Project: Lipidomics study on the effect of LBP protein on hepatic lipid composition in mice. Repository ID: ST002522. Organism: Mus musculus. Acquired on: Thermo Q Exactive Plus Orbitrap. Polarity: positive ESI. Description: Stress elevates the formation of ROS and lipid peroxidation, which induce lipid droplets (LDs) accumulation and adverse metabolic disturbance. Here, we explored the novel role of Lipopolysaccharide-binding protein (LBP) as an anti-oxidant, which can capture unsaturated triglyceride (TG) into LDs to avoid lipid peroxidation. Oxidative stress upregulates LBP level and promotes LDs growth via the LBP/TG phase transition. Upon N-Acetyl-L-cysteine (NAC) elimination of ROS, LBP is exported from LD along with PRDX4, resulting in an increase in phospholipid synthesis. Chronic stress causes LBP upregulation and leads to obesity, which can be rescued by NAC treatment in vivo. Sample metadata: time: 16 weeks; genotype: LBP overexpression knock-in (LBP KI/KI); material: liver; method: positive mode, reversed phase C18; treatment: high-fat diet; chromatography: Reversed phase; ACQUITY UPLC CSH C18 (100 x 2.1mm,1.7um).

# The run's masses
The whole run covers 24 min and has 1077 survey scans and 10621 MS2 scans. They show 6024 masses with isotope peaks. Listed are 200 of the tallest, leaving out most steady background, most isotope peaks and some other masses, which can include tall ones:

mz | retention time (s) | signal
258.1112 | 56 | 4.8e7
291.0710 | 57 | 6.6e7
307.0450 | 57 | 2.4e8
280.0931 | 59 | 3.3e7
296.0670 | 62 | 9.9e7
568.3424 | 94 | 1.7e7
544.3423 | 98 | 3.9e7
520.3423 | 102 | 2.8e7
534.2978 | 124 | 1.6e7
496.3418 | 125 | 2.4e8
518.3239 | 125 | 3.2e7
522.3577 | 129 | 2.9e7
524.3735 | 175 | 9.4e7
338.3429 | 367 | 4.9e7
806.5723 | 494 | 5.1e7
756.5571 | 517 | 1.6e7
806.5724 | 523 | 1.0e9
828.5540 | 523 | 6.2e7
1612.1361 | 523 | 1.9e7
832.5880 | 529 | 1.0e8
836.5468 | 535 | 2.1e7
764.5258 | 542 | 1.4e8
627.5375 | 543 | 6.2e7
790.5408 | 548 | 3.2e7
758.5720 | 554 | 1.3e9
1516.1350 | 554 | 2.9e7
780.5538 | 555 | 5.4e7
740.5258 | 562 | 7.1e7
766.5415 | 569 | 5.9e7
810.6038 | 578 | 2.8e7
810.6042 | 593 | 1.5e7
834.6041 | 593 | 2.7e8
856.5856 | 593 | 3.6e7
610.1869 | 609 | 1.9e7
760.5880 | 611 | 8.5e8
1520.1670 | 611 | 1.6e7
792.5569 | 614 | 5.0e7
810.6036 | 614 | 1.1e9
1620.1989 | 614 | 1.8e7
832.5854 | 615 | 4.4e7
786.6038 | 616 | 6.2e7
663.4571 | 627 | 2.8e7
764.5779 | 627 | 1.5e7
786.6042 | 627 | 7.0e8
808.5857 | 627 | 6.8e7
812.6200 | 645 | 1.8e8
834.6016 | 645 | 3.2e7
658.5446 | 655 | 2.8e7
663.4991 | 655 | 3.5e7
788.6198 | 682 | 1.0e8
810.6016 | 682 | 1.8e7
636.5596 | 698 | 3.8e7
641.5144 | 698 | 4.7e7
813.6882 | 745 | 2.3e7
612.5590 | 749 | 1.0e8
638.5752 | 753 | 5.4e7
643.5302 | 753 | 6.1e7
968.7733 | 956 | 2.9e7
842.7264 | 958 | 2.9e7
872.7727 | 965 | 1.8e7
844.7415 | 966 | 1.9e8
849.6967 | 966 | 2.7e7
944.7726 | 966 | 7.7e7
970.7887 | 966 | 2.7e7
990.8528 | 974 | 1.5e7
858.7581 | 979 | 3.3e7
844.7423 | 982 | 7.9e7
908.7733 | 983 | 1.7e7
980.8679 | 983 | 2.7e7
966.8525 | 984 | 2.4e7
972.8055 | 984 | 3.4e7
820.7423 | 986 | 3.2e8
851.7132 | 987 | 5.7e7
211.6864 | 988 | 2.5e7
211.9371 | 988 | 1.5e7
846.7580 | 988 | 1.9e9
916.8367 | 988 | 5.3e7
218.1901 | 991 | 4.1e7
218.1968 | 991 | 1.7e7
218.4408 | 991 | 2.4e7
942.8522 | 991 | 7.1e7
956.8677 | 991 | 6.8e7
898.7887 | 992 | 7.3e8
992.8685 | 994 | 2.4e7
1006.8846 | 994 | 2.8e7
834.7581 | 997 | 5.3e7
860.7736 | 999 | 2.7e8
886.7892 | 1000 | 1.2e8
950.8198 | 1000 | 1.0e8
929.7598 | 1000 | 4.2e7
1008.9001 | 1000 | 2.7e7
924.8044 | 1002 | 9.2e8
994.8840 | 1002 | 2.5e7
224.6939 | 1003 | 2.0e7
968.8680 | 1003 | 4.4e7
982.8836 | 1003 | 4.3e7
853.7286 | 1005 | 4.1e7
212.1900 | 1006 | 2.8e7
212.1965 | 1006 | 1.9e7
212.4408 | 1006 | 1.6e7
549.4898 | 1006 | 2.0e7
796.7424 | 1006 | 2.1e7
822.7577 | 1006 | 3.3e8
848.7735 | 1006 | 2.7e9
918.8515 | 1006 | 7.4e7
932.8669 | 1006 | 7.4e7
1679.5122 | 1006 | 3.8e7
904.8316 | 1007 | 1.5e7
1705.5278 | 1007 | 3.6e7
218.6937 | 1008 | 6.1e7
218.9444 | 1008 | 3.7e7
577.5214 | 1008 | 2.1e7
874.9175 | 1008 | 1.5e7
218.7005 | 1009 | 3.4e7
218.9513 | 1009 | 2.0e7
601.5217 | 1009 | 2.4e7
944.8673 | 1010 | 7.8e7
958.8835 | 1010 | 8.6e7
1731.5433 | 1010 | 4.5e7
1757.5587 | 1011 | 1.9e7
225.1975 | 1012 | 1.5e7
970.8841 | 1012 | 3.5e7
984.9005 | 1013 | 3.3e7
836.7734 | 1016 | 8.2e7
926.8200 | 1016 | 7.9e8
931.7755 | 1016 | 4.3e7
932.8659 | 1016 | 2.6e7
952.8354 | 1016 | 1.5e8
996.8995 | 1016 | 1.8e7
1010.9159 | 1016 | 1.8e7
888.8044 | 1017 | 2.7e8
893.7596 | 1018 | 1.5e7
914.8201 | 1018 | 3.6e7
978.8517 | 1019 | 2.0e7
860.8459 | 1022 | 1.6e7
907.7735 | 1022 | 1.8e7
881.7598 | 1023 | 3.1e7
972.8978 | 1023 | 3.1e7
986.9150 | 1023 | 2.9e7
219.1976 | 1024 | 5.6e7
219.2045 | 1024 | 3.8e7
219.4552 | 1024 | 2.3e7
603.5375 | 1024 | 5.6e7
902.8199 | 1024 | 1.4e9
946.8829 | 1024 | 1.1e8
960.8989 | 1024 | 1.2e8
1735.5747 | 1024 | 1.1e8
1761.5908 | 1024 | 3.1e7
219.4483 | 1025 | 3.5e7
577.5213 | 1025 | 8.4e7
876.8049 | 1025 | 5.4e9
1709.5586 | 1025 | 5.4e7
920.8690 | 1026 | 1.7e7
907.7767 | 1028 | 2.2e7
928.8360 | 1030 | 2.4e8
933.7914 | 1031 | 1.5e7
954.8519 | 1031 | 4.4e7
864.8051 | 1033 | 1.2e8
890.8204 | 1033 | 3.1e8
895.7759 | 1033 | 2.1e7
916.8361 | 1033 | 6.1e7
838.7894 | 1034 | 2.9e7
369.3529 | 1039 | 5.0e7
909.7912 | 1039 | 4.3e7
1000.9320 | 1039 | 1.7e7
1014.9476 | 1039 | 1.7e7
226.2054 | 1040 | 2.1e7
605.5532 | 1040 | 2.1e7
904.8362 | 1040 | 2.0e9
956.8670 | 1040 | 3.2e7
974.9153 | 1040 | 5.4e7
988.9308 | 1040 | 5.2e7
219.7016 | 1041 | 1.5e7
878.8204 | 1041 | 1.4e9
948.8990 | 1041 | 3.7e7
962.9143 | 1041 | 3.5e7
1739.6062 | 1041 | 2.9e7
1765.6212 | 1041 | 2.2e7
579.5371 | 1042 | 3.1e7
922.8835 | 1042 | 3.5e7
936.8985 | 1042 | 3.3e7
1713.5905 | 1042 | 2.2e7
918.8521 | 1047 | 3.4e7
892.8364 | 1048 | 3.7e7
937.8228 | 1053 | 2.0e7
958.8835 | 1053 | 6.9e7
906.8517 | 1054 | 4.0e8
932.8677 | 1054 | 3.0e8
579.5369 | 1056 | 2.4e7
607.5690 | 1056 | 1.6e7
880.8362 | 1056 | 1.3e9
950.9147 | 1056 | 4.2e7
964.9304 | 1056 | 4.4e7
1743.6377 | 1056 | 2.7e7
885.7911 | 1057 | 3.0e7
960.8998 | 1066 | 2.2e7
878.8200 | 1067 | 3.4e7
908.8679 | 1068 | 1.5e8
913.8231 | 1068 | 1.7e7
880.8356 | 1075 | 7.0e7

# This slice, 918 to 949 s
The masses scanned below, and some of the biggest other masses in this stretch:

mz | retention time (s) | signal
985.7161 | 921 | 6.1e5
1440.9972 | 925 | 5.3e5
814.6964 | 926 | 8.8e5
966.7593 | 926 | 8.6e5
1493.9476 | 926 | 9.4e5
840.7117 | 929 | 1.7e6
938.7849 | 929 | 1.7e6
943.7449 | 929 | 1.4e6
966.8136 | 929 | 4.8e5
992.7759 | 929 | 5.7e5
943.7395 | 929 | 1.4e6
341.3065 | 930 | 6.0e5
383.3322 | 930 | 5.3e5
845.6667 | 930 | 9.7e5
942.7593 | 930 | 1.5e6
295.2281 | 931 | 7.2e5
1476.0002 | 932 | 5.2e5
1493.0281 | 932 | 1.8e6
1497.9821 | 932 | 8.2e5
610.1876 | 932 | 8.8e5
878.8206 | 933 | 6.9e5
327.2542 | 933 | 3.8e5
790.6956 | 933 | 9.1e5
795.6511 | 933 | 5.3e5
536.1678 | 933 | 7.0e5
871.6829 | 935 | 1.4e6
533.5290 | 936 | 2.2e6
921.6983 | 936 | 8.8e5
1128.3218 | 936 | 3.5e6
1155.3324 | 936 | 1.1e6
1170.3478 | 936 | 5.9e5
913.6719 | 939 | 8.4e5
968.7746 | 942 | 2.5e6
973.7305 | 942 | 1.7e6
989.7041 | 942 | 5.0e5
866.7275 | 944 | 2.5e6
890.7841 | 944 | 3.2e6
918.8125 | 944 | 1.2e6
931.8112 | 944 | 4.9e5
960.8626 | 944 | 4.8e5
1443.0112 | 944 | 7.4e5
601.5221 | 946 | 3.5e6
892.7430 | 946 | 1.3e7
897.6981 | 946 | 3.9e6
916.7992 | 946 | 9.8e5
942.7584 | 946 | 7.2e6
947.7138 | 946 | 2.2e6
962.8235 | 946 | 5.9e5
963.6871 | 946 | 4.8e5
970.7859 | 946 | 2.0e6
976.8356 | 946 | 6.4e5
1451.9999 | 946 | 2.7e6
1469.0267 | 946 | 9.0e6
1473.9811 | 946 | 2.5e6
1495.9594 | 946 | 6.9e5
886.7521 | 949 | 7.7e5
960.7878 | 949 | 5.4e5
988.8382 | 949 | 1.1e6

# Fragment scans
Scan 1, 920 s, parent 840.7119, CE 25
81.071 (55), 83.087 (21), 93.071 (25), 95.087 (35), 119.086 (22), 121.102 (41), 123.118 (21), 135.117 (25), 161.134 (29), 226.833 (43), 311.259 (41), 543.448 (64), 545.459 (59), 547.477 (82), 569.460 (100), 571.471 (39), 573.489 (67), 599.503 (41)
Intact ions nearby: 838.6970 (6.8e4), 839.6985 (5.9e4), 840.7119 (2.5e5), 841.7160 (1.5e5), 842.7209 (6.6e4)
Level 3: TG 50:6 | C53H90O6 | [M+NH4]+.
Fragment ions:
- 569.460 C37H61O4+
- 547.477 C35H63O4+
- 545.459 C35H61O4+
- 161.134 C12H17+
- 135.117 C10H15+
- 123.118 C9H15+
- 119.086 C9H11+
- 95.087 C7H11+
- 93.071 C7H9+
- 83.087 C6H11+
- 81.071 C6H9+

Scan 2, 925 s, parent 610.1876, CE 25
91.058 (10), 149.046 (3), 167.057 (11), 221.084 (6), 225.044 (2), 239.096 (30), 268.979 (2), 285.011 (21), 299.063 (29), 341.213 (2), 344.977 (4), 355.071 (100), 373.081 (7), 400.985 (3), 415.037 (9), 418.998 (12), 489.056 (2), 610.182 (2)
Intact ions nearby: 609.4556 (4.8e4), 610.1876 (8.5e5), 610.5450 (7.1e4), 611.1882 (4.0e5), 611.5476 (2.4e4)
Likely siloxane background ion.

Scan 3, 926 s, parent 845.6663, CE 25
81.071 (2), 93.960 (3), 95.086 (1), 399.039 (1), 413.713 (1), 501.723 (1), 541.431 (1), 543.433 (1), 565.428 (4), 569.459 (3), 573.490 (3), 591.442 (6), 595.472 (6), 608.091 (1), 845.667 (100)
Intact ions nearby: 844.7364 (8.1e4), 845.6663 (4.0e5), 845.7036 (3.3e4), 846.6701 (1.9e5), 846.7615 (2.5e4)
Appears at about the same time as scan 1, and together they fit one molecule, C53H90O6, as [M+NH4]+ there and [M+Na]+ here. That would make the ion C53H90NaO6+.
Fragment ions:
- 845.667 precursor
- 595.472 C37H64NaO4+
- 591.442 C37H60NaO4+
- 573.490 C35H66NaO4+
- 541.431 C35H57O4+
- 95.086 C7H11+
- 81.071 C6H9+

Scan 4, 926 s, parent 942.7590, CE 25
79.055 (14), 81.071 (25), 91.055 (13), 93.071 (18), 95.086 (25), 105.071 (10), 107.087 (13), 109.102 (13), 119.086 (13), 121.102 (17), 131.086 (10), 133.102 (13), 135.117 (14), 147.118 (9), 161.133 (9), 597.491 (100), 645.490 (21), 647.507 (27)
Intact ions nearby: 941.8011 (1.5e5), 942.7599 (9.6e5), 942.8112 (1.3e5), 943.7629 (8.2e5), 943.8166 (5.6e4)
Level 3: TG 58:11 | C61H96O6 | [M+NH4]+.
Fragment ions:
- 647.507 C43H67O4+
- 597.491 C39H65O4+
- 161.133 C12H17+
- 147.118 C11H15+
- 135.117 C10H15+
- 133.102 C10H13+
- 131.086 C10H11+
- 119.086 C9H11+
- 109.102 C8H13+
- 107.087 C8H11+
- 105.071 C8H9+
- 95.086 C7H11+
- 93.071 C7H9+
- 91.055 C7H7+
- 81.071 C6H9+
- 79.055 C6H7+

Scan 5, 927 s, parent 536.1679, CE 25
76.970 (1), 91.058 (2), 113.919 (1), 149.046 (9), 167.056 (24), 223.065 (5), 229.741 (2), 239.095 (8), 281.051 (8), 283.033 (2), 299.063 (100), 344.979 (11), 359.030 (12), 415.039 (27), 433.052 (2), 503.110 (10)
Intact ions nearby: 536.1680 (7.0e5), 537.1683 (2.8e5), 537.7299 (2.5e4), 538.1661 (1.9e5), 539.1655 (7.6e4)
Likely siloxane background ion.

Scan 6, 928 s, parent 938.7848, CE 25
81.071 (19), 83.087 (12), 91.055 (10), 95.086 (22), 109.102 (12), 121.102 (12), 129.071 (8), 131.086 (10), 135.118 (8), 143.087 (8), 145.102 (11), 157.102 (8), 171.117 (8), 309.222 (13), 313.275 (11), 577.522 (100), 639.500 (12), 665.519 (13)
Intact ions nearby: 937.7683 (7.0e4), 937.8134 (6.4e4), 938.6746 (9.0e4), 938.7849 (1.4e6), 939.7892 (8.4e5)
Tentative composition C57H105NNaO7+. Another ion of the same compound would help confirm this.
Fragment ions:
- 665.519 C41H70NaO5+
- 639.500 C39H68NaO5+
- 309.222 C20H30NaO+
- 171.117 C13H15+
- 157.102 C12H13+
- 145.102 C11H13+
- 143.087 C11H11+
- 135.118 C10H15+
- 131.086 C10H11+
- 129.071 C10H9+
- 109.102 C8H13+
- 95.086 C7H11+
- 91.055 C7H7+
- 83.087 C6H11+
- 81.071 C6H9+

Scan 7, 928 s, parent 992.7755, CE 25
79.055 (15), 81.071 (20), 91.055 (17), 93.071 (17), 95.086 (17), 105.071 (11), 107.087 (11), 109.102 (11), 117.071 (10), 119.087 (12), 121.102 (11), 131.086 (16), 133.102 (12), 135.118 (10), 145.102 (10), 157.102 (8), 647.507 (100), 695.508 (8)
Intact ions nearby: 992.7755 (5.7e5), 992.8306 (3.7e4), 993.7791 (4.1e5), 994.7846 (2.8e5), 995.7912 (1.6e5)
Level 3: TG 62:14 | C65H98O6 | [M+NH4]+.
Fragment ions:
- 695.508 C47H67O4+
- 647.507 C43H67O4+
- 157.102 C12H13+
- 145.102 C11H13+
- 135.118 C10H15+
- 133.102 C10H13+
- 131.086 C10H11+
- 119.087 C9H11+
- 117.071 C9H9+
- 109.102 C8H13+
- 107.087 C8H11+
- 105.071 C8H9+
- 95.086 C7H11+
- 93.071 C7H9+
- 91.055 C7H7+
- 81.071 C6H9+
- 79.055 C6H7+

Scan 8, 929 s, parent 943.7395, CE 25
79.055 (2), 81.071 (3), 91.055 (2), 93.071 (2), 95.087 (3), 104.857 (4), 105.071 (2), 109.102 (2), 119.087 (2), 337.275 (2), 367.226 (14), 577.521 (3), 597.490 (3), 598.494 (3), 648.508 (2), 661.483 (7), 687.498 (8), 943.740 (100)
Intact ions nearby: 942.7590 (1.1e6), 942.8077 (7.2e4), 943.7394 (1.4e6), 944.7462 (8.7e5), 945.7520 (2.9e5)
Fragments with one fitting formula: 119.087 C9H11+, 109.102 C8H13+, 105.071 C8H9+, 95.087 C7H11+, 93.071 C7H9+, 91.055 C7H7+, 81.071 C6H9+, 79.055 C6H7+. No formula scored well. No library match.

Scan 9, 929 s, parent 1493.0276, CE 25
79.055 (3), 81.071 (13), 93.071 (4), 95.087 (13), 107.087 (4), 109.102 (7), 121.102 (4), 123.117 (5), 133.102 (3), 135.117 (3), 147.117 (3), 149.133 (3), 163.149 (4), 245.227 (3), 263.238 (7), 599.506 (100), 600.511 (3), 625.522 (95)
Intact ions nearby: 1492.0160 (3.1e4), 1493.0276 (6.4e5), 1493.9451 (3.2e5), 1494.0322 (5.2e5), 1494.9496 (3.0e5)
Tentative composition C83H148NO17P2+. Much of the strong signal is not assigned to this ion.

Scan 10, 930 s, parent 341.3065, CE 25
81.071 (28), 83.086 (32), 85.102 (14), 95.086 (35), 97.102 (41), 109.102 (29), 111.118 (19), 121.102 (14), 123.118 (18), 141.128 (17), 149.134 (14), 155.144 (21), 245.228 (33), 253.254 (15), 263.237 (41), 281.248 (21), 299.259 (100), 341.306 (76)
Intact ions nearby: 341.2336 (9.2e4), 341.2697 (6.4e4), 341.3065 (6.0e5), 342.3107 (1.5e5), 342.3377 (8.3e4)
Composition C21H41O3+; not identified further. May be an in-source fragment.
Fragment ions:
- 341.306 precursor
- 253.254 C17H33O+
- 245.228 C18H29+
- 155.144 C10H19O+
- 149.134 C11H17+
- 141.128 C9H17O+
- 123.118 C9H15+
- 111.118 C8H15+
- 109.102 C8H13+
- 97.102 C7H13+
- 95.086 C7H11+
- 85.102 C6H13+
- 83.086 C6H11+
- 81.071 C6H9+

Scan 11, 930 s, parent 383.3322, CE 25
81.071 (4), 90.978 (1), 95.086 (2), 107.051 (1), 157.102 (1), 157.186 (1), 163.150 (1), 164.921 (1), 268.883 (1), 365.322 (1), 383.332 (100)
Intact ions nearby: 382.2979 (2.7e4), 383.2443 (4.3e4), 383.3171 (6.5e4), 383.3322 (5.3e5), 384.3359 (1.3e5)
Composition C27H43O+; not identified further. Class: Steroids and steroid derivatives.
Candidates, with the chance of each:
- 3,5-cholestadien-7-one, CC(C)CCCC(C)C1CCC2C3C(=O)C=C4C=CCCC4(C)C3CCC12C as [M+H]+ (0.20)
- CC(C)CCCC(C)C1CCC2C3=CC=C4CC(=O)CCC4(C)C3CCC21C as [M+H]+ (0.12)
- 7-Oxocholesterol, CC(C)CCCC(C)C1CCC2C3C(=O)C=C4CC(O)CCC4(C)C3CCC12C as [M+H-H2O]+ (0.06)
- CC(C)CCCC(C)C1CCC2C3C(C=O)=C4C=CCCC4(C)C3CCC12C as [M+H]+ (0.05)
- CC(C)CCCC(C)C1CCC2C3CC(=O)C4=CC=CCC4(C)C3CCC12C as [M+H]+ (0.03)
- none of these (0.54)
Fragment ions:
- 383.332 precursor
- 163.150 C12H19+
- 157.102 C12H13+
- 107.051 C7H7O+
- 95.086 C7H11+
- 81.071 C6H9+

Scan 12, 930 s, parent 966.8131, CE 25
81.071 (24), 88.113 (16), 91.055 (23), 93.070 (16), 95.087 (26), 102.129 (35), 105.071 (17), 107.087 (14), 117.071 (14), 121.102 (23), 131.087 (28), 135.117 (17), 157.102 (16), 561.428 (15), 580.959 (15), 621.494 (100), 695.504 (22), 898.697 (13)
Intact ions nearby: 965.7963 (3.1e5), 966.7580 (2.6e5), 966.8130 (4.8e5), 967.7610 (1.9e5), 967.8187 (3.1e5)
Fragments with one fitting formula: 157.102 C12H13+, 131.087 C10H11+, 117.071 C9H9+, 107.087 C8H11+, 105.071 C8H9+, 102.129 C6H16N+, 95.087 C7H11+, 93.070 C7H9+, 91.055 C7H7+, 88.113 C5H14N+, 81.071 C6H9+. No formula scored well. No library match.

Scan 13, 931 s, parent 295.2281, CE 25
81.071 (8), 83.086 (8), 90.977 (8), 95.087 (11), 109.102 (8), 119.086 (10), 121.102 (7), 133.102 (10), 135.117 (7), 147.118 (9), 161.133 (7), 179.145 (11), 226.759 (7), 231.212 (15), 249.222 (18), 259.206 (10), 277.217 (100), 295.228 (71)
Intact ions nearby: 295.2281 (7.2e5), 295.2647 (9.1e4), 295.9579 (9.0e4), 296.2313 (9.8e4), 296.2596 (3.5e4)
Likely formula C18H30O3 ([M+H]+, ion C18H31O3+).

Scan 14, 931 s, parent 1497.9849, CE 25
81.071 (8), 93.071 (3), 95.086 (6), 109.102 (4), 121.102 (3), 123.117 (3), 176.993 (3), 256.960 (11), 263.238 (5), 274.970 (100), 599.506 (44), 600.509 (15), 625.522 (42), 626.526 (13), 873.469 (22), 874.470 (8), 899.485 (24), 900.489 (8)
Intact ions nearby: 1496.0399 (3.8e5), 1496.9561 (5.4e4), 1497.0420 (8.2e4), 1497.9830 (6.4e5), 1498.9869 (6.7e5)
Elutes with scan 9, and the two masses fit one molecule, C83H144O17P2, as [M+NH4]+ there and [M+Na]+ here. So this ion is probably C83H144NaO17P2+.

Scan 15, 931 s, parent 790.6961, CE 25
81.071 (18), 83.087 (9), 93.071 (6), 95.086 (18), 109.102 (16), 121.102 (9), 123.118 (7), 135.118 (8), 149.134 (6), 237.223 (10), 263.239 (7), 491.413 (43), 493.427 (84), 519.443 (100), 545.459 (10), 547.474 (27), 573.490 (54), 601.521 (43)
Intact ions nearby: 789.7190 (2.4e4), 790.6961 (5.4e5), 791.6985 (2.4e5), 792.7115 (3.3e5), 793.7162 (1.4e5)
[M+NH4]+ of TG 46:3, C49H88O6 (rule-based lipid annotation). Only the total of carbons and double bonds is known.
Fragment ions:
- 545.459 C35H61O4+
- 519.443 C33H59O4+
- 491.413 C31H55O4+
- 263.239 C18H31O+
- 237.223 C16H29O+
- 149.134 C11H17+
- 135.118 C10H15+
- 123.118 C9H15+
- 109.102 C8H13+
- 95.086 C7H11+
- 93.071 C7H9+
- 83.087 C6H11+
- 81.071 C6H9+

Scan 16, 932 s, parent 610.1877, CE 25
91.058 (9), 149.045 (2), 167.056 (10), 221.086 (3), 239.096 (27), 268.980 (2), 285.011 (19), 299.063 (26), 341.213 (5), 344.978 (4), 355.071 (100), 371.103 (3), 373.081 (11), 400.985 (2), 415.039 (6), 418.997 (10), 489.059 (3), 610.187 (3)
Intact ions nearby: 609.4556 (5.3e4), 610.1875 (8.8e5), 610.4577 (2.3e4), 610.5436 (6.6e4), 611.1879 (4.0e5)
Likely siloxane background ion.

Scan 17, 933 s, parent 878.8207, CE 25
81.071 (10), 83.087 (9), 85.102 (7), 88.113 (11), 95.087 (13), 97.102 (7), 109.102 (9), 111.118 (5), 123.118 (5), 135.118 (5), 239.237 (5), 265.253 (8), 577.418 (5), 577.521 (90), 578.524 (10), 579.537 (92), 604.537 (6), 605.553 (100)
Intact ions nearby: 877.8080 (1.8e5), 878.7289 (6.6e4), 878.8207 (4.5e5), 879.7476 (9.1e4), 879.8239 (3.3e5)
Composition C55H108NO6+; not identified further.

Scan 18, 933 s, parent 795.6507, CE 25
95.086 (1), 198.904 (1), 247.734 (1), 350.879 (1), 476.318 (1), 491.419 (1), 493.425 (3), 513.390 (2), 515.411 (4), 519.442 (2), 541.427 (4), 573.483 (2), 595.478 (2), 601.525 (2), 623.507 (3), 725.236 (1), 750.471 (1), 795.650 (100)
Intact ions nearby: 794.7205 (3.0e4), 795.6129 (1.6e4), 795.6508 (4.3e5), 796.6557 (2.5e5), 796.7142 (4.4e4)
Comes out with scan 15, and the two masses fit one molecule, C49H88O6, as [M+NH4]+ there and [M+Na]+ here. That would make the ion C49H88NaO6+.
Fragment ions:
- 795.650 precursor
- 623.507 C39H68NaO4+
- 601.525 C39H69O4+
- 541.427 C33H58NaO4+
- 519.442 C31H60NaO4+
- 515.411 C31H56NaO4+
- 493.425 C29H58NaO4+
- 95.086 C7H11+

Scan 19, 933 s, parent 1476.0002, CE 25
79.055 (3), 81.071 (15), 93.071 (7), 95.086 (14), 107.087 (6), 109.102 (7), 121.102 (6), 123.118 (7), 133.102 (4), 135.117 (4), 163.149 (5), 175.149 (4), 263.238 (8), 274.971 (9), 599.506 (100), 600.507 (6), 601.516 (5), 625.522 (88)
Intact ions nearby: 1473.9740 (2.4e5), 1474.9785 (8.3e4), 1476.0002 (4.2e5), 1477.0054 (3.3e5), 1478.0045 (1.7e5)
Appears at about the same time as scan 14, and the two masses fit one molecule, C83H144O17P2, as [M+Na]+ there and [M+H]+ here. So this ion is probably C83H145O17P2+.

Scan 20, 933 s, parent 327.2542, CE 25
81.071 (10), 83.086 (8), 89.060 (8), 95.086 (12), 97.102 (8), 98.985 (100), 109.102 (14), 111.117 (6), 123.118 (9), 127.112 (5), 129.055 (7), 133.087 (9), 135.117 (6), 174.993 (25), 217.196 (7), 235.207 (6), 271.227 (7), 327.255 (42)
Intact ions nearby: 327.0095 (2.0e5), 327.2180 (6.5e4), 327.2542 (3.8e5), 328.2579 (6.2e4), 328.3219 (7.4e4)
Composition C19H35O4+; not identified further. This scan alone may not settle the call. Much of the strong signal is not assigned to this ion.

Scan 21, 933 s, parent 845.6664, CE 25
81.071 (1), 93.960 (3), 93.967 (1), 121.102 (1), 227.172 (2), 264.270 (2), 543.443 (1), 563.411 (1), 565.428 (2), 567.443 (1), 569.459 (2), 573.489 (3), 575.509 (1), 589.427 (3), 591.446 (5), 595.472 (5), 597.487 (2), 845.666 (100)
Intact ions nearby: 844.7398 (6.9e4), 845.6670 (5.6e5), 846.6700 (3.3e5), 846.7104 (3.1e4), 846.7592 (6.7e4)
This mass peaks at the same time as that of scan 1, and the two masses fit one molecule, C53H90O6, as [M+NH4]+ there and [M+Na]+ here. The ion is then C53H90NaO6+.
Fragment ions:
- 845.666 precursor
- 591.446 C39H59O4+
- 589.427 C37H58NaO4+
- 575.509 C37H67O4+
- 573.489 C35H66NaO4+
- 569.459 C35H62NaO4+
- 567.443 C35H60NaO4+
- 563.411 C35H56NaO4+
- 81.071 C6H9+

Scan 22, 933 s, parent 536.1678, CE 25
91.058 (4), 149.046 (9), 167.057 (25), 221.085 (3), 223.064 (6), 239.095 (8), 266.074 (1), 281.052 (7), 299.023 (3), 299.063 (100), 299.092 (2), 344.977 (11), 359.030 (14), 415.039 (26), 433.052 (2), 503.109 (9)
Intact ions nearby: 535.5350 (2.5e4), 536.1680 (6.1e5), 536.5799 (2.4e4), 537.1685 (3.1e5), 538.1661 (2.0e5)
Likely siloxane background ion.

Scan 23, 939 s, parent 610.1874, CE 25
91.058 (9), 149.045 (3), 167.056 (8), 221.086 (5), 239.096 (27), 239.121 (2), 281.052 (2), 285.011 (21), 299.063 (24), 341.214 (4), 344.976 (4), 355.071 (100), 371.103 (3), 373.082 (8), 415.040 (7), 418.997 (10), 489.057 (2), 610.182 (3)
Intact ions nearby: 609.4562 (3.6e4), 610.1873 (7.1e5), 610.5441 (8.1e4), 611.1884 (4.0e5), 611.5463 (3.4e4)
Likely siloxane background ion.

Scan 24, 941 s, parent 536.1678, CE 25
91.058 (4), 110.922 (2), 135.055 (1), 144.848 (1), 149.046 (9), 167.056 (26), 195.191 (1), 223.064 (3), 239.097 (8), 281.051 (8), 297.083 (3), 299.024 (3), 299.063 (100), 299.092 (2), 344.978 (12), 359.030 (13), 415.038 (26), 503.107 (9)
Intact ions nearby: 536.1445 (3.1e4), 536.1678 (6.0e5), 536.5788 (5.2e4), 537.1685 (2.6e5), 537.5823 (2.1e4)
Likely siloxane background ion.

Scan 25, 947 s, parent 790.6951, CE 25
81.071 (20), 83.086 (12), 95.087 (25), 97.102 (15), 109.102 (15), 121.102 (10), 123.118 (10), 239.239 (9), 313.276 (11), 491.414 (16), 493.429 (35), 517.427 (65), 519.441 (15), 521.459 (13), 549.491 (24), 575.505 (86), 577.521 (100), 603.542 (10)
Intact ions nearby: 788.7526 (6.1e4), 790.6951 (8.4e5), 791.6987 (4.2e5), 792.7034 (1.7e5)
Level 3: TG 46:3 | C49H88O6 | [M+NH4]+.
Fragment ions:
- 549.491 C35H65O4+
- 521.459 C33H61O4+
- 493.429 C31H57O4+
- 491.414 C31H55O4+
- 313.276 C19H37O3+
- 239.239 C16H31O+
- 123.118 C9H15+
- 109.102 C8H13+
- 97.102 C7H13+
- 95.087 C7H11+
- 83.086 C6H11+
- 81.071 C6H9+

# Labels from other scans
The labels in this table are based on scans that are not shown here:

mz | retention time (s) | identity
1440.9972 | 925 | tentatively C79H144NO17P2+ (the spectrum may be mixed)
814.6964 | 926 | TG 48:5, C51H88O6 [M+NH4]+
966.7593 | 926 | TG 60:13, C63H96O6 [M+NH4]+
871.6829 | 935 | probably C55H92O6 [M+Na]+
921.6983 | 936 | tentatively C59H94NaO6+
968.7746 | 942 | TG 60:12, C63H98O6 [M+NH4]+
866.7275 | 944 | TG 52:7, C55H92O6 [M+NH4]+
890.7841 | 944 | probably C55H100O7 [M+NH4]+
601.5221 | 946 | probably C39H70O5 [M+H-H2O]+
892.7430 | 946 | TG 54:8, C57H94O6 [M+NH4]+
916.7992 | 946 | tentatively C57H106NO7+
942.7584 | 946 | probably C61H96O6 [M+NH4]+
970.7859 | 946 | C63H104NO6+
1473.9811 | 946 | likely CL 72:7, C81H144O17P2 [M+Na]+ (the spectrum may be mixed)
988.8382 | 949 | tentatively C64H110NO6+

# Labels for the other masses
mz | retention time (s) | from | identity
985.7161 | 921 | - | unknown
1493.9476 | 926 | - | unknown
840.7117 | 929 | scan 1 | TG 50:6, C53H90O6 [M+NH4]+
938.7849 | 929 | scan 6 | tentatively C57H105NNaO7+
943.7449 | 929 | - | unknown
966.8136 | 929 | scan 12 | unknown
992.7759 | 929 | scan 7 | TG 62:14, C65H98O6 [M+NH4]+
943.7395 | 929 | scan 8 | unknown
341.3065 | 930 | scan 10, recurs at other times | C21H41O3+ (perhaps background, or a peak's tail)
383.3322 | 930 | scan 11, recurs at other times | C27H43O+ (perhaps background, or a peak's tail)
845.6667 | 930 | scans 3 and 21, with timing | probably [M+Na]+ of the molecule that gives 840.7117 (TG 50:6)
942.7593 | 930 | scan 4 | TG 58:11, C61H96O6 [M+NH4]+
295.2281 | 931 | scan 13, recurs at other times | probably C18H30O3 [M+H]+ (perhaps background, or a peak's tail)
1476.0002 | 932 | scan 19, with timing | probably [M+H]+ of the molecule that gives 1497.9821 (C83H144O17P2)
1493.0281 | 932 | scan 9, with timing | probably [M+NH4]+ of the molecule that gives 1497.9821 (C83H144O17P2)
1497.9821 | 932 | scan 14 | probably C83H144O17P2 [M+Na]+ (the spectrum may be mixed)
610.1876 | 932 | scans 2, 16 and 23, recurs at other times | probably a siloxane background ion (perhaps background, or a peak's tail)
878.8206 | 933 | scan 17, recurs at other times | probably C55H108NO6+ (perhaps background, or a peak's tail)
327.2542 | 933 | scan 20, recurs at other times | probably C19H35O4+ (the spectrum may be mixed) (perhaps background, or a peak's tail)
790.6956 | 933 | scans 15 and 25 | TG 46:3, C49H88O6 [M+NH4]+
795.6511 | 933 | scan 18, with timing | probably [M+Na]+ of the molecule that gives 790.6956 (TG 46:3)
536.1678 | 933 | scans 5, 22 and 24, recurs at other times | probably a siloxane background ion (perhaps background, or a peak's tail)
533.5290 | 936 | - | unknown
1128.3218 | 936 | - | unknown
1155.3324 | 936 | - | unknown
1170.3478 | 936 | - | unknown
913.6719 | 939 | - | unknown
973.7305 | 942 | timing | probably [M+Na]+ of the molecule that gives 968.7746 (TG 60:12)
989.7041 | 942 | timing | probably [M+K]+ of the molecule that gives 968.7746 (TG 60:12)
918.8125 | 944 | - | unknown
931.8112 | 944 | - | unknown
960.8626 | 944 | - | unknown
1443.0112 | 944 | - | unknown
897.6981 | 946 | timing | probably [M+Na]+ of the molecule that gives 892.7430 (TG 54:8)
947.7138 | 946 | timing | probably [M+Na]+ of the molecule that gives 942.7584 (C61H96O6)
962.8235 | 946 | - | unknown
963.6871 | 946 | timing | probably [M+K]+ of the molecule that gives 942.7584 (C61H96O6)
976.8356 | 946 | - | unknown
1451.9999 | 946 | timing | probably [M+H]+ of the molecule that gives 1473.9811 (likely CL 72:7)
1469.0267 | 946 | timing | probably [M+NH4]+ of the molecule that gives 1473.9811 (likely CL 72:7)
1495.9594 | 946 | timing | probably [M+2Na-H]+ of the molecule that gives 1473.9811 (likely CL 72:7)
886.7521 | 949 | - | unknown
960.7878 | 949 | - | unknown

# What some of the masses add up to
- At 929 s, 2 masses probably come from one molecule, TG 50:6 (C53H90O6): 840.7117 [M+NH4]+ and 845.6667 [M+Na]+.
- At 932 s, 3 masses probably come from one molecule, C83H144O17P2: 1497.9821 [M+Na]+, 1476.0002 [M+H]+ and 1493.0281 [M+NH4]+.
- At 933 s, 2 masses probably come from one molecule, TG 46:3 (C49H88O6): 790.6956 [M+NH4]+ and 795.6511 [M+Na]+.
- At 942 s, 3 masses probably come from one molecule, TG 60:12 (C63H98O6): 968.7746 [M+NH4]+, 973.7305 [M+Na]+ and 989.7041 [M+K]+.
- At 946 s, 2 masses probably come from one molecule, TG 54:8 (C57H94O6): 892.7430 [M+NH4]+ and 897.6981 [M+Na]+.
- At 946 s, 4 masses probably come from one molecule, likely CL 72:7 (C81H144O17P2): 1473.9811 [M+Na]+, 1451.9999 [M+H]+, 1469.0267 [M+NH4]+ and 1495.9594 [M+2Na-H]+.
- At 946 s, 3 masses probably come from one molecule, C61H96O6: 942.7584 [M+NH4]+, 947.7138 [M+Na]+ and 963.6871 [M+K]+.